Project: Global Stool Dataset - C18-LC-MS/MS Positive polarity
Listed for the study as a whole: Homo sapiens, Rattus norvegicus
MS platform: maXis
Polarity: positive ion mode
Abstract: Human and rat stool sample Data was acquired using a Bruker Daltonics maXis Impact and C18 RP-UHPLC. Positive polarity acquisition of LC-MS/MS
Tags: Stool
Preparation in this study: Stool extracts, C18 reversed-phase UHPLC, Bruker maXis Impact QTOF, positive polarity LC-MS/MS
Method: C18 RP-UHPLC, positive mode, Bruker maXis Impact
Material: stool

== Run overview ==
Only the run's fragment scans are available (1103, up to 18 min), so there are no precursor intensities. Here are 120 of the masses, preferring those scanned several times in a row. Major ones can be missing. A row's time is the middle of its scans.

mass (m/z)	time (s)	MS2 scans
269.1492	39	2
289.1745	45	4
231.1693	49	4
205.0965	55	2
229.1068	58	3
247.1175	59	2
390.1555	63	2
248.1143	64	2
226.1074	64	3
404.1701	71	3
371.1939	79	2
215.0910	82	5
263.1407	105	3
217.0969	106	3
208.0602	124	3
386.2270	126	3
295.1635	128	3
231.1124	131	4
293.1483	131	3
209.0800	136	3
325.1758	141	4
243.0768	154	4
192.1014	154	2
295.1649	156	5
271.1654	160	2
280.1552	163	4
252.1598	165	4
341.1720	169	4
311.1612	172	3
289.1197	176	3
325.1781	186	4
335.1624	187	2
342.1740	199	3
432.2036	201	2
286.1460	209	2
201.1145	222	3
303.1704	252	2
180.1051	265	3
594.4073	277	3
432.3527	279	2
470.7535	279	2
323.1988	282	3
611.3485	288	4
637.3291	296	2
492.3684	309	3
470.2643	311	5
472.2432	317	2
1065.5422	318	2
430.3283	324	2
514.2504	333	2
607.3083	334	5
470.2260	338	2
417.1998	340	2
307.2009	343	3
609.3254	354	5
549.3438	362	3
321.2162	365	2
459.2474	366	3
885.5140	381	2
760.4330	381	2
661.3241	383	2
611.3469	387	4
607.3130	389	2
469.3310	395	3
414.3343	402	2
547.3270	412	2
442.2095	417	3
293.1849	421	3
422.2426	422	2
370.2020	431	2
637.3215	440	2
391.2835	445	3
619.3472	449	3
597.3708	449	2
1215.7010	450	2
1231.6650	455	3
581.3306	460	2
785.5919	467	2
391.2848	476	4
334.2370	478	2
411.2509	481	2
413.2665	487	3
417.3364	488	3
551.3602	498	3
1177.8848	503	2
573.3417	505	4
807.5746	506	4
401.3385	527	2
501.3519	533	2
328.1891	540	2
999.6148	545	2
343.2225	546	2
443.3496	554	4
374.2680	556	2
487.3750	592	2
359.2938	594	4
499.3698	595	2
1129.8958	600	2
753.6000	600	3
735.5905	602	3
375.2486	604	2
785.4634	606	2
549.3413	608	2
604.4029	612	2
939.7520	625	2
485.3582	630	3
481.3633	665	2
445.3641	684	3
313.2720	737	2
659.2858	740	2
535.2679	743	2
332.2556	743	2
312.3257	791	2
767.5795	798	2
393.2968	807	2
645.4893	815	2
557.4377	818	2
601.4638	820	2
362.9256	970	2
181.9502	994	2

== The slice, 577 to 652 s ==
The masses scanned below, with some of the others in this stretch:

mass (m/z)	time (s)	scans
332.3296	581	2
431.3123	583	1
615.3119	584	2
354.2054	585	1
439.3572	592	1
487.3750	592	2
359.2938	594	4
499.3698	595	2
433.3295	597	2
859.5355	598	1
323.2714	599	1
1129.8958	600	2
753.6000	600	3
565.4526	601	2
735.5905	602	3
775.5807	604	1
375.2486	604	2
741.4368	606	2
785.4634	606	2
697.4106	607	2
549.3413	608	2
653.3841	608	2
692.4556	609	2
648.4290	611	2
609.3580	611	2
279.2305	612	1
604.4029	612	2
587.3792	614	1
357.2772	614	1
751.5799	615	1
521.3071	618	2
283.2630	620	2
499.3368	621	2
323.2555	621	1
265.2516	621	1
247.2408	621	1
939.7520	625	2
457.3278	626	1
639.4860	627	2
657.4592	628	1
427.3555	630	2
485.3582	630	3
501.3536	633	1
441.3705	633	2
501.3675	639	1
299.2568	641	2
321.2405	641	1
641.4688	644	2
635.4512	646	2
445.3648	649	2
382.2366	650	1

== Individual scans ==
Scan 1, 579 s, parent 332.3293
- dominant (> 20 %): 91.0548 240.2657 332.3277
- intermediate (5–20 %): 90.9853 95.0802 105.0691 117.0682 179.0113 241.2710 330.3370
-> [M]+ of C23H42N; a weak lead is Benzyl-dimethyl-tetradecylammonium, CCCCCCCCCCCCCC[N+](C)(C)Cc1ccccc1 or something close to it. (p = 0.56).
Annotated peaks: 332.3277 C23H42N+ precursor; 240.2657 C16H34N+ (C7H8 lost); 117.0682 C9H9+; 105.0691 C8H9+; 91.0548 C7H7+

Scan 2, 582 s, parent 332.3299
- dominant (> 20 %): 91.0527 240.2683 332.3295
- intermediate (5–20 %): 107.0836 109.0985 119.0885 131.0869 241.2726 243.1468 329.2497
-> [M]+ of C23H42N; a weak lead is Benzyl-dimethyl-tetradecylammonium, CCCCCCCCCCCCCC[N+](C)(C)Cc1ccccc1 or something close to it.

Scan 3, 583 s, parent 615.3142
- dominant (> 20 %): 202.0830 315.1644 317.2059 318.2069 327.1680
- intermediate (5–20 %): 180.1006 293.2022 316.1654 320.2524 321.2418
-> C33H44N4NaO6+; most likely C33H44N4O6 as [M+Na]+. No structure assigned. This scan alone may not settle the call. (p = 0.87).
Possible structures for C33H44N4O6 [M+Na]+ (probability): Urobilinogen, CCC1=C(C)C(Cc2[nH]c(Cc3[nH]c(CC4NC(=O)C(C)=C4CC)c(C)c3CCC(=O)O)c(CCC(=O)O)c2C)NC1=O (45%); CCC1=C(C)C(Cc2[nH]c(Cc3[nH]c(CC4NC(=O)C(CC)=C4C)c(C)c3CCC(=O)O)c(CCC(=O)O)c2C)NC1=O (13%); other (42%)

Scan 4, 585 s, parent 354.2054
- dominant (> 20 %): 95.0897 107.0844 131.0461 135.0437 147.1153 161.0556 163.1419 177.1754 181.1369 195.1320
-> Composition C22H28NO3+; not identified further. This scan alone may not settle the call. Much of the strong signal is not assigned to this ion.

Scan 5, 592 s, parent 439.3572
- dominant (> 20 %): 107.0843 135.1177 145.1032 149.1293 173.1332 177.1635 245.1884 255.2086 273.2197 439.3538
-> Tentative composition C30H47O2+. (p = 0.80).
Annotated peaks: 439.3538 C30H47O2+ precursor; 273.2197 C19H29O+ (C11H18O lost); 255.2086 C19H27+ (C11H20O2 lost); 245.1884 C17H25O+ (C13H22O lost); 177.1635 C13H21+; 173.1332 C13H17+; 135.1177 C10H15+; 107.0843 C8H11+

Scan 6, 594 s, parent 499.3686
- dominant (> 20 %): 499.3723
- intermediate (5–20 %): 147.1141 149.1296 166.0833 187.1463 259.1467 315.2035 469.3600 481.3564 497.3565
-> Precursor loses H2O to 481.3564, CH2O to 469.3600. No confident formula. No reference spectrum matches.

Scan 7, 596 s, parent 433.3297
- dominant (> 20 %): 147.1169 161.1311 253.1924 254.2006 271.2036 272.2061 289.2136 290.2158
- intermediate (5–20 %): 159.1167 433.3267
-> Likely Chlorogenin, CC1CCC2(OC1)OC1CC3C4CC(O)C5CC(O)CCC5(C)C4CCC3(C)C1C2C or a close isomer (C27H44O4, [M+H]+). (p = 0.82).
Annotated peaks: 433.3267 C27H45O4+ precursor; 289.2136 C19H29O2+ (C8H16O2 lost); 271.2036 C19H27O+ (C8H18O3 lost); 161.1311 C12H17+; 159.1167 C12H15+; 147.1169 C11H15+

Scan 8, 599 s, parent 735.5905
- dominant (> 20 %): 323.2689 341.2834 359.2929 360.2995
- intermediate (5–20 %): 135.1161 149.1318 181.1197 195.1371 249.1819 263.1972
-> [M+H]+ of C48H78O5; a weak lead is CC(CCC(=O)OC1CCC2(C)C(CCC3C2CCC2(C)C(C(C)CCC(=O)O)CCC32)C1)C1CCC2C3CCC4CC(O)CCC4(C)C3CCC12C or something close to it. (p = 0.51).
Annotated peaks: 359.2929 C24H39O2+; 341.2834 C24H37O+; 323.2689 C24H35+; 263.1972 C17H27O2+; 249.1819 C16H25O2+; 195.1371 C12H19O2+; 181.1197 C11H17O2+; 149.1318 C11H17+; 135.1161 C10H15+
Possible structures for C48H78O5 [M+H]+ (probability): CC(CCC(=O)OC1CCC2(C)C(CCC3C2CCC2(C)C(C(C)CCC(=O)O)CCC32)C1)C1CCC2C3CCC4CC(O)CCC4(C)C3CCC12C (25%); CC(CCC(=O)OC(=O)CCC(C)C1CCC2C3CCC4CC(O)CCC4(C)C3CCC12C)C1CCC2C3CCC4CC(O)CCC4(C)C3CCC12C (4%); other (71%)

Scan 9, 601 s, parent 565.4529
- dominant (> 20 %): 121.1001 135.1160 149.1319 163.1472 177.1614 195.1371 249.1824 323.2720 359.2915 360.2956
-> Tentative formulas, best first: C33H61N2O5+, score 0.09. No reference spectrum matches.

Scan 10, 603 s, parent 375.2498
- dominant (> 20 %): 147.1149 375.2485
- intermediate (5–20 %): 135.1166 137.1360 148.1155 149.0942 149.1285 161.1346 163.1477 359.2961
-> Tentative composition C23H35O4+. This scan alone may not settle the call.

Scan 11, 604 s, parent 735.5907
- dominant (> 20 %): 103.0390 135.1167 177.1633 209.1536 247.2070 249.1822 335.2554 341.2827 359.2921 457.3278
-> Tentative composition C48H79O5+. (p = 0.55).
Annotated peaks: 457.3278 C29H45O4+; 359.2921 C24H39O2+; 341.2827 C24H37O+; 335.2554 C21H35O3+; 249.1822 C16H25O2+; 247.2070 C17H27O+; 209.1536 C13H21O2+; 177.1633 C13H21+; 135.1167 C10H15+; 103.0390 C4H7O3+

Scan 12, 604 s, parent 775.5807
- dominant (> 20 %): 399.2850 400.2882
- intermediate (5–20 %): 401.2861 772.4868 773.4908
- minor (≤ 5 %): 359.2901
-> Composition C48H80NaO6+; not identified further. (p = 1.00)

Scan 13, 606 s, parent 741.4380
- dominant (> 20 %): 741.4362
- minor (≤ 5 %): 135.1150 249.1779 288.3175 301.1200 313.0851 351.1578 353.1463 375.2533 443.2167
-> Tentative composition C37H66NaO13+. This ion alone may not settle the call. (p = 0.66).
Annotated peaks: 741.4362 C37H66NaO13+ precursor; 375.2533 C23H35O4+

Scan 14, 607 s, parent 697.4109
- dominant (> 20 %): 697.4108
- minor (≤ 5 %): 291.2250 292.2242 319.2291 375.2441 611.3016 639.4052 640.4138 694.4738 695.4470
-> Composition C35H62NaO12+; not identified further. This ion alone may not settle the call.

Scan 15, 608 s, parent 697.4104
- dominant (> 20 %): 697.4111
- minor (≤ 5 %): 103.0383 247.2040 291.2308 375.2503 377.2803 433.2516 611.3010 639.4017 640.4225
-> C35H62NaO12+; most likely C35H62O12 as [M+Na]+. No structure assigned. This ion alone may not settle the call. (p = 0.92).
Annotated peaks: 697.4111 C35H62NaO12+ precursor; 611.3010 C29H48NaO12+ (C6H14 lost); 433.2516 C23H38NaO6+; 103.0383 C4H7O3+

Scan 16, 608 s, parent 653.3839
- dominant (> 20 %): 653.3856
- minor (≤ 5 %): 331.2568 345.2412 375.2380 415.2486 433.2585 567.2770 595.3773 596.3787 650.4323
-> C33H58NaO11+; most likely C33H58O11 as [M+Na]+. No structure assigned. This ion alone may not settle the call. (p = 0.93).
Annotated peaks: 653.3856 C33H58NaO11+ precursor; 567.2770 C27H44NaO11+ (C6H14 lost); 433.2585 C23H38NaO6+; 415.2486 C18H39O10+; 375.2380 C19H35O7+; 331.2568 C20H36NaO2+

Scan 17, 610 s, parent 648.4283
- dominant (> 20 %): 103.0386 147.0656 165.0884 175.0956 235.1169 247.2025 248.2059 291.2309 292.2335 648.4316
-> Elutes with scan 16, and together they fit one molecule, C33H58O11, as [M+Na]+ there and [M+NH4]+ here. So this ion is probably C33H62NO11+.
Annotated peaks: 648.4316 C33H62NO11+ precursor; 291.2309 C19H31O2+; 247.2025 C17H27O+; 235.1169 C10H19O6+; 175.0956 C8H15O4+; 165.0884 C10H13O2+; 147.0656 C6H11O4+; 103.0386 C4H7O3+
Possible structures for C33H58O11 [M+NH4]+ (probability): CCCCCCCCCc1ccc(OCCOCCOCCOCCOCCOCCOCCOCCOCC(=O)O)cc1 (in silico) (17%); CCC(C)CCC(CC)c1ccc(OCCOCCOCCOCCOCCOCCOCCOCCOCC(=O)O)cc1 (7%); other (76%)

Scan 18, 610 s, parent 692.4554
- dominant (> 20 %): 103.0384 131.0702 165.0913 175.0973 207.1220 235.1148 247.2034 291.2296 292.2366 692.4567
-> Elutes with scan 15, and the two masses fit one molecule, C35H62O12, as [M+Na]+ there and [M+NH4]+ here. The ion is then C35H66NO12+.
Annotated peaks: 692.4567 C35H66NO12+ precursor; 291.2296 C19H31O2+; 247.2034 C17H27O+; 235.1148 C10H19O6+; 207.1220 C9H19O5+; 175.0973 C8H15O4+; 165.0913 C10H13O2+; 131.0702 C6H11O3+; 103.0384 C4H7O3+
Possible structures for C35H62O12 [M+NH4]+ (probability): CCCCCCCCCc1ccc(OCCOCCOCCOCCOCCOCCOCCOCCOCCOCC(=O)O)cc1 (48%); CCC(C)CCC(CC)c1ccc(OCCOCCOCCOCCOCCOCCOCCOCCOCCOCC(=O)O)cc1 (6%); other (46%)

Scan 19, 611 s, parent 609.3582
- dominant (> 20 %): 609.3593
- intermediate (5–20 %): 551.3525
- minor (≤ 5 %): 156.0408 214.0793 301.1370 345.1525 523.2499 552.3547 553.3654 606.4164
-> Tentatively CCCCCCCCCc1ccc(OCCOCCOCCOCCOCCOCCOCCOCC(=O)O)cc1 (C31H54O10, [M+Na]+). This ion alone may not settle the call. (p = 0.54).
Annotated peaks: 609.3593 C31H54NaO10+ precursor; 523.2499 C25H40NaO10+ (C6H14 lost); 301.1370 C16H22NaO4+

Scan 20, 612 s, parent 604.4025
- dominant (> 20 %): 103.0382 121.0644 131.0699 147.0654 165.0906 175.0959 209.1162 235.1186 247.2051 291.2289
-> Appears at about the same time as scan 19, and the two masses fit one molecule, C31H54O10, as [M+Na]+ there and [M+NH4]+ here. So this ion is probably C31H58NO10+.
Annotated peaks: 291.2289 C19H31O2+; 247.2051 C17H27O+; 209.1162 C12H17O3+; 175.0959 C8H15O4+; 165.0906 C10H13O2+; 147.0654 C6H11O4+; 131.0699 C6H11O3+; 121.0644 C8H9O+; 103.0382 C4H7O3+

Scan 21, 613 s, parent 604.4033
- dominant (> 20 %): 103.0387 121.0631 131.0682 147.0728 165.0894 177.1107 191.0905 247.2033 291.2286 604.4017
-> Appears at about the same time as scan 19, and together they fit one molecule, C31H54O10, as [M+Na]+ there and [M+NH4]+ here. Tentatively CCCCCCCCCc1ccc(OCCOCCOCCOCCOCCOCCOCCOCC(=O)O)cc1 (C31H54O10, [M+NH4]+). (p = 0.56).
Annotated peaks: 604.4017 C31H58NO10+ precursor; 291.2286 C19H31O2+; 247.2033 C17H27O+; 191.0905 C8H15O5+; 177.1107 C8H17O4+; 165.0894 C10H13O2+; 131.0682 C6H11O3+; 121.0631 C8H9O+; 103.0387 C4H7O3+
Possible structures for C31H54O10 [M+NH4]+ (probability): CCCCCCCCCc1ccc(OCCOCCOCCOCCOCCOCCOCCOCC(=O)O)cc1 (56%); CCC(C)CCC(CC)c1ccc(OCCOCCOCCOCCOCCOCCOCCOCC(=O)O)cc1 (6%); other (38%)

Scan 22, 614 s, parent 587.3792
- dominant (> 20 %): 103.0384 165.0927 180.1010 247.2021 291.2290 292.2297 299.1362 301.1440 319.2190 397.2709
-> Appears at about the same time as scan 19, and the two masses fit one molecule, C31H54O10, as [M+Na]+ there and [M+H]+ here. The ion is then C31H55O10+.

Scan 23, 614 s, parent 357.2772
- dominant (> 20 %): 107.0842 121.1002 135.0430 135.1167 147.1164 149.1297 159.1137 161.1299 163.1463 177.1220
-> Tentative composition C24H37O2+. (p = 0.86).
Annotated peaks: 163.1463 C12H19+ (C12H18O2 lost); 161.1299 C12H17+ (C12H20O2 lost); 147.1164 C11H15+; 135.1167 C10H15+; 135.0430 C8H7O2+; 121.1002 C9H13+; 107.0842 C8H11+

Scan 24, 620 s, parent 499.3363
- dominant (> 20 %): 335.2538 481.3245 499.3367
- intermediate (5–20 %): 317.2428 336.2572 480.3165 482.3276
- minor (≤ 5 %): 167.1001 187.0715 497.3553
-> C29H48NaO5+; most likely C29H48O5 as [M+Na]+. No structure assigned. (p = 0.95).
Annotated peaks: 499.3367 C29H48NaO5+ precursor; 481.3245 C29H46NaO4+ (H2O lost); 187.0715 C10H12NaO2+
Possible structures for C29H48O5 [M+Na]+ (probability): CC1=C(C)C(=O)C(CCC(C)(O)CCCC(C)CCCC(C)CCCC(C)C(=O)O)=C(C)C1=O (20%); Cc1c(C)c2c(c(C)c1O)CCC(C)(CCCC(C)CCCC(C)(O)CCCC(C)C(=O)O)O2 (in silico) (14%); other (66%)

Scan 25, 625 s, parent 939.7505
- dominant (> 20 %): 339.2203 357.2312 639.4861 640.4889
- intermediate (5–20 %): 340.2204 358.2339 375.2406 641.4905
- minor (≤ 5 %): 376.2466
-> Tentative composition C60H100NaO6+. This ion alone may not settle the call.

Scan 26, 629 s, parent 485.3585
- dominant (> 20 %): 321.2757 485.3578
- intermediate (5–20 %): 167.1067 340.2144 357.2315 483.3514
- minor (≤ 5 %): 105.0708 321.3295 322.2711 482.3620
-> Tentative composition C31H49O4+. This scan alone may not settle the call.

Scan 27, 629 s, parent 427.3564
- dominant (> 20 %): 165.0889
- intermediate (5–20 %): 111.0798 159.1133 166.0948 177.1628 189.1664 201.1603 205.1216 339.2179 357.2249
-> Tentative composition C29H47O2+. (p = 0.68).
Annotated peaks: 205.1216 C13H17O2+; 177.1628 C13H21+; 165.0889 C10H13O2+; 111.0798 C7H11O+
Possible structures for C29H46O2 [M+H]+ (probability): Cc1c(C)c2c(c(C)c1O)CCC(C)(CCCC(C)CC=CC(C)C=CCC(C)C)O2 (14%); CC(C)=CCCC(C)=CCCC(C)CCCC1(C)CCc2c(C)c(O)c(C)c(C)c2O1 (4%); other (82%)

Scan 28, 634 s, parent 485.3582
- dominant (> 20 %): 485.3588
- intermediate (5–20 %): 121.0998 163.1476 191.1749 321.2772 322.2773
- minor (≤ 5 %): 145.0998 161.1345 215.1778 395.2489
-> Tentative composition C31H49O4+. This scan alone may not settle the call.

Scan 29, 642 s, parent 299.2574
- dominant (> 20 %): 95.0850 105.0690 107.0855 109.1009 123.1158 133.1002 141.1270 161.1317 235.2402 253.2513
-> Tentatively 10-Oxooctadecanoic acid, CCCCCCCCC(=O)CCCCCCCCC(=O)O (C18H34O3, [M+H]+). (p = 0.63).
Annotated peaks: 253.2513 C17H33O+ (CH2O2 lost); 235.2402 C17H31+ (CH2O2 + H2O lost); 161.1317 C12H17+; 141.1270 C9H17O+ (C9H18O2 lost); 133.1002 C10H13+; 123.1158 C9H15+ (C9H20O3 lost); 109.1009 C8H13+ (C10H22O3 lost); 107.0855 C8H11+; 105.0690 C8H9+; 95.0850 C7H11+
Possible structures for C18H34O3 [M+H]+ (probability): 10-Oxooctadecanoic acid, CCCCCCCCC(=O)CCCCCCCCC(=O)O (63%); FA 18:1+1O, CCCCCCCCC1OC1CCCCCCCC(=O)O (4%); other (33%)

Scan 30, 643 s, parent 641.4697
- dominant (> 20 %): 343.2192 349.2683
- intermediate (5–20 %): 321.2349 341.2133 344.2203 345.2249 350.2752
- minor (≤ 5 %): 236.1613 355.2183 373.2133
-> Tentative composition C38H66NaO6+.
Annotated peaks: 343.2192 C20H32NaO3+; 341.2133 C22H29O3+; 321.2349 C18H34NaO3+

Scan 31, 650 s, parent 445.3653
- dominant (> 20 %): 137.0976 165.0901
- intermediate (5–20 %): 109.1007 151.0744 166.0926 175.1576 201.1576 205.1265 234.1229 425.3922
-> Tentative composition C29H49O3+. (p = 0.57). Class: Prenol lipids.
Annotated peaks: 165.0901 C10H13O2+; 151.0744 C9H11O2+; 109.1007 C8H13+

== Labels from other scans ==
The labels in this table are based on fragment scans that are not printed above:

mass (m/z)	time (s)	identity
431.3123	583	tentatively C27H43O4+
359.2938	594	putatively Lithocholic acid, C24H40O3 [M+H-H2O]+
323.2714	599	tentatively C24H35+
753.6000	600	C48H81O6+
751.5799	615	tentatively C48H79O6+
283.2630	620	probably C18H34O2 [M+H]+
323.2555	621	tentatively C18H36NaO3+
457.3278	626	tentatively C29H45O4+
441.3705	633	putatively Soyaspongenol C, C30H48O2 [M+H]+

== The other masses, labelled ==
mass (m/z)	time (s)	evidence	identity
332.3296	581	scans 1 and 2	tentatively Benzyl-dimethyl-tetradecylammonium or an isomer, C23H42N [M]+, usually a lab contaminant
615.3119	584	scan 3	probably C33H44N4O6 [M+Na]+
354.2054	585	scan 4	probably C22H28NO3+ (the spectrum may be mixed)
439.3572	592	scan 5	tentatively C30H47O2+
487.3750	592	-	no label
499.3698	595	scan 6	no label
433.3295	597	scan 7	likely Chlorogenin or an isomer, C27H44O4 [M+H]+
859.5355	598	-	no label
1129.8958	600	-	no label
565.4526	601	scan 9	no label
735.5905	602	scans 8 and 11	tentatively CC(CCC(=O)OC1CCC2(C)C(CCC3C2CCC2(C)C(C(C)CCC(=O)O)CCC32)C1)C1CCC2C3CCC4CC(O)CCC4(C)C3CCC12C or an isomer, C48H78O5 [M+H]+
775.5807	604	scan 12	C48H80NaO6+
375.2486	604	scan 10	tentatively C23H35O4+
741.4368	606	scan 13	tentatively C37H66NaO13+, in a PEG-type series, so probably a contaminant
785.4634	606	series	probably an ethoxylated polymer, one of a series 44.026 Da apart in neutral mass
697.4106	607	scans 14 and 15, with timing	probably [M+Na]+ of the molecule that gives 692.4556 (C35H62O12)
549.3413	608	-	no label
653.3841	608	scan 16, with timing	probably [M+Na]+ of the molecule that gives 648.4290 (C33H58O11)
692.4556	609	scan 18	probably C35H62O12 [M+NH4]+
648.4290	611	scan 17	probably C33H58O11 [M+NH4]+
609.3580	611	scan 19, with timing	probably [M+Na]+ of the molecule that gives 604.4029 (C31H54O10), usually a lab contaminant
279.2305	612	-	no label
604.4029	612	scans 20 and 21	tentatively CCCCCCCCCc1ccc(OCCOCCOCCOCCOCCOCCOCCOCC(=O)O)cc1, C31H54O10 [M+NH4]+, usually a lab contaminant
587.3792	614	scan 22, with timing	probably [M+H]+ of the molecule that gives 604.4029 (C31H54O10), usually a lab contaminant
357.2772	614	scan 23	tentatively C24H37O2+
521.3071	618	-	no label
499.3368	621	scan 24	probably C29H48O5 [M+Na]+
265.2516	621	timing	probably [M+H-H2O]+ of the molecule that gives 283.2630 (C18H34O2)
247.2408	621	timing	probably [M+H-2H2O]+ of the molecule that gives 283.2630 (C18H34O2)
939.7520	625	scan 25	tentatively C60H100NaO6+
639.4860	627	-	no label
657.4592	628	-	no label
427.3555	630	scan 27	tentatively C29H47O2+
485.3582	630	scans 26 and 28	tentatively C31H49O4+
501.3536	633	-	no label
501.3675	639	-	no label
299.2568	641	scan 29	tentatively 10-Oxooctadecanoic acid, C18H34O3 [M+H]+
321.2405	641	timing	probably [M+Na]+ of the molecule that gives 299.2568 (tentatively 10-Oxooctadecanoic acid)
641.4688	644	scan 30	tentatively C38H66NaO6+
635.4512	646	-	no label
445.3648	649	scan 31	tentatively C29H49O3+
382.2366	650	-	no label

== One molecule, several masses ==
- At 609 s, 2 masses probably come from one molecule, C35H62O12: 692.4556 [M+NH4]+ and 697.4106 [M+Na]+.
- At 611 s, 2 masses probably come from one molecule, C33H58O11: 648.4290 [M+NH4]+ and 653.3841 [M+Na]+.
- At 612 s, 3 masses probably come from one molecule, tentatively CCCCCCCCCc1ccc(OCCOCCOCCOCCOCCOCCOCCOCC(=O)O)cc1 (C31H54O10), usually a lab contaminant: 604.4029 [M+NH4]+, 587.3792 [M+H]+ and 609.3580 [M+Na]+.
- At 620 s, 3 masses probably come from one molecule, C18H34O2: 283.2630 [M+H]+, 265.2516 [M+H-H2O]+ and 247.2408 [M+H-2H2O]+.
- At 641 s, 2 masses probably come from one molecule, tentatively 10-Oxooctadecanoic acid (C18H34O3): 299.2568 [M+H]+ and 321.2405 [M+Na]+.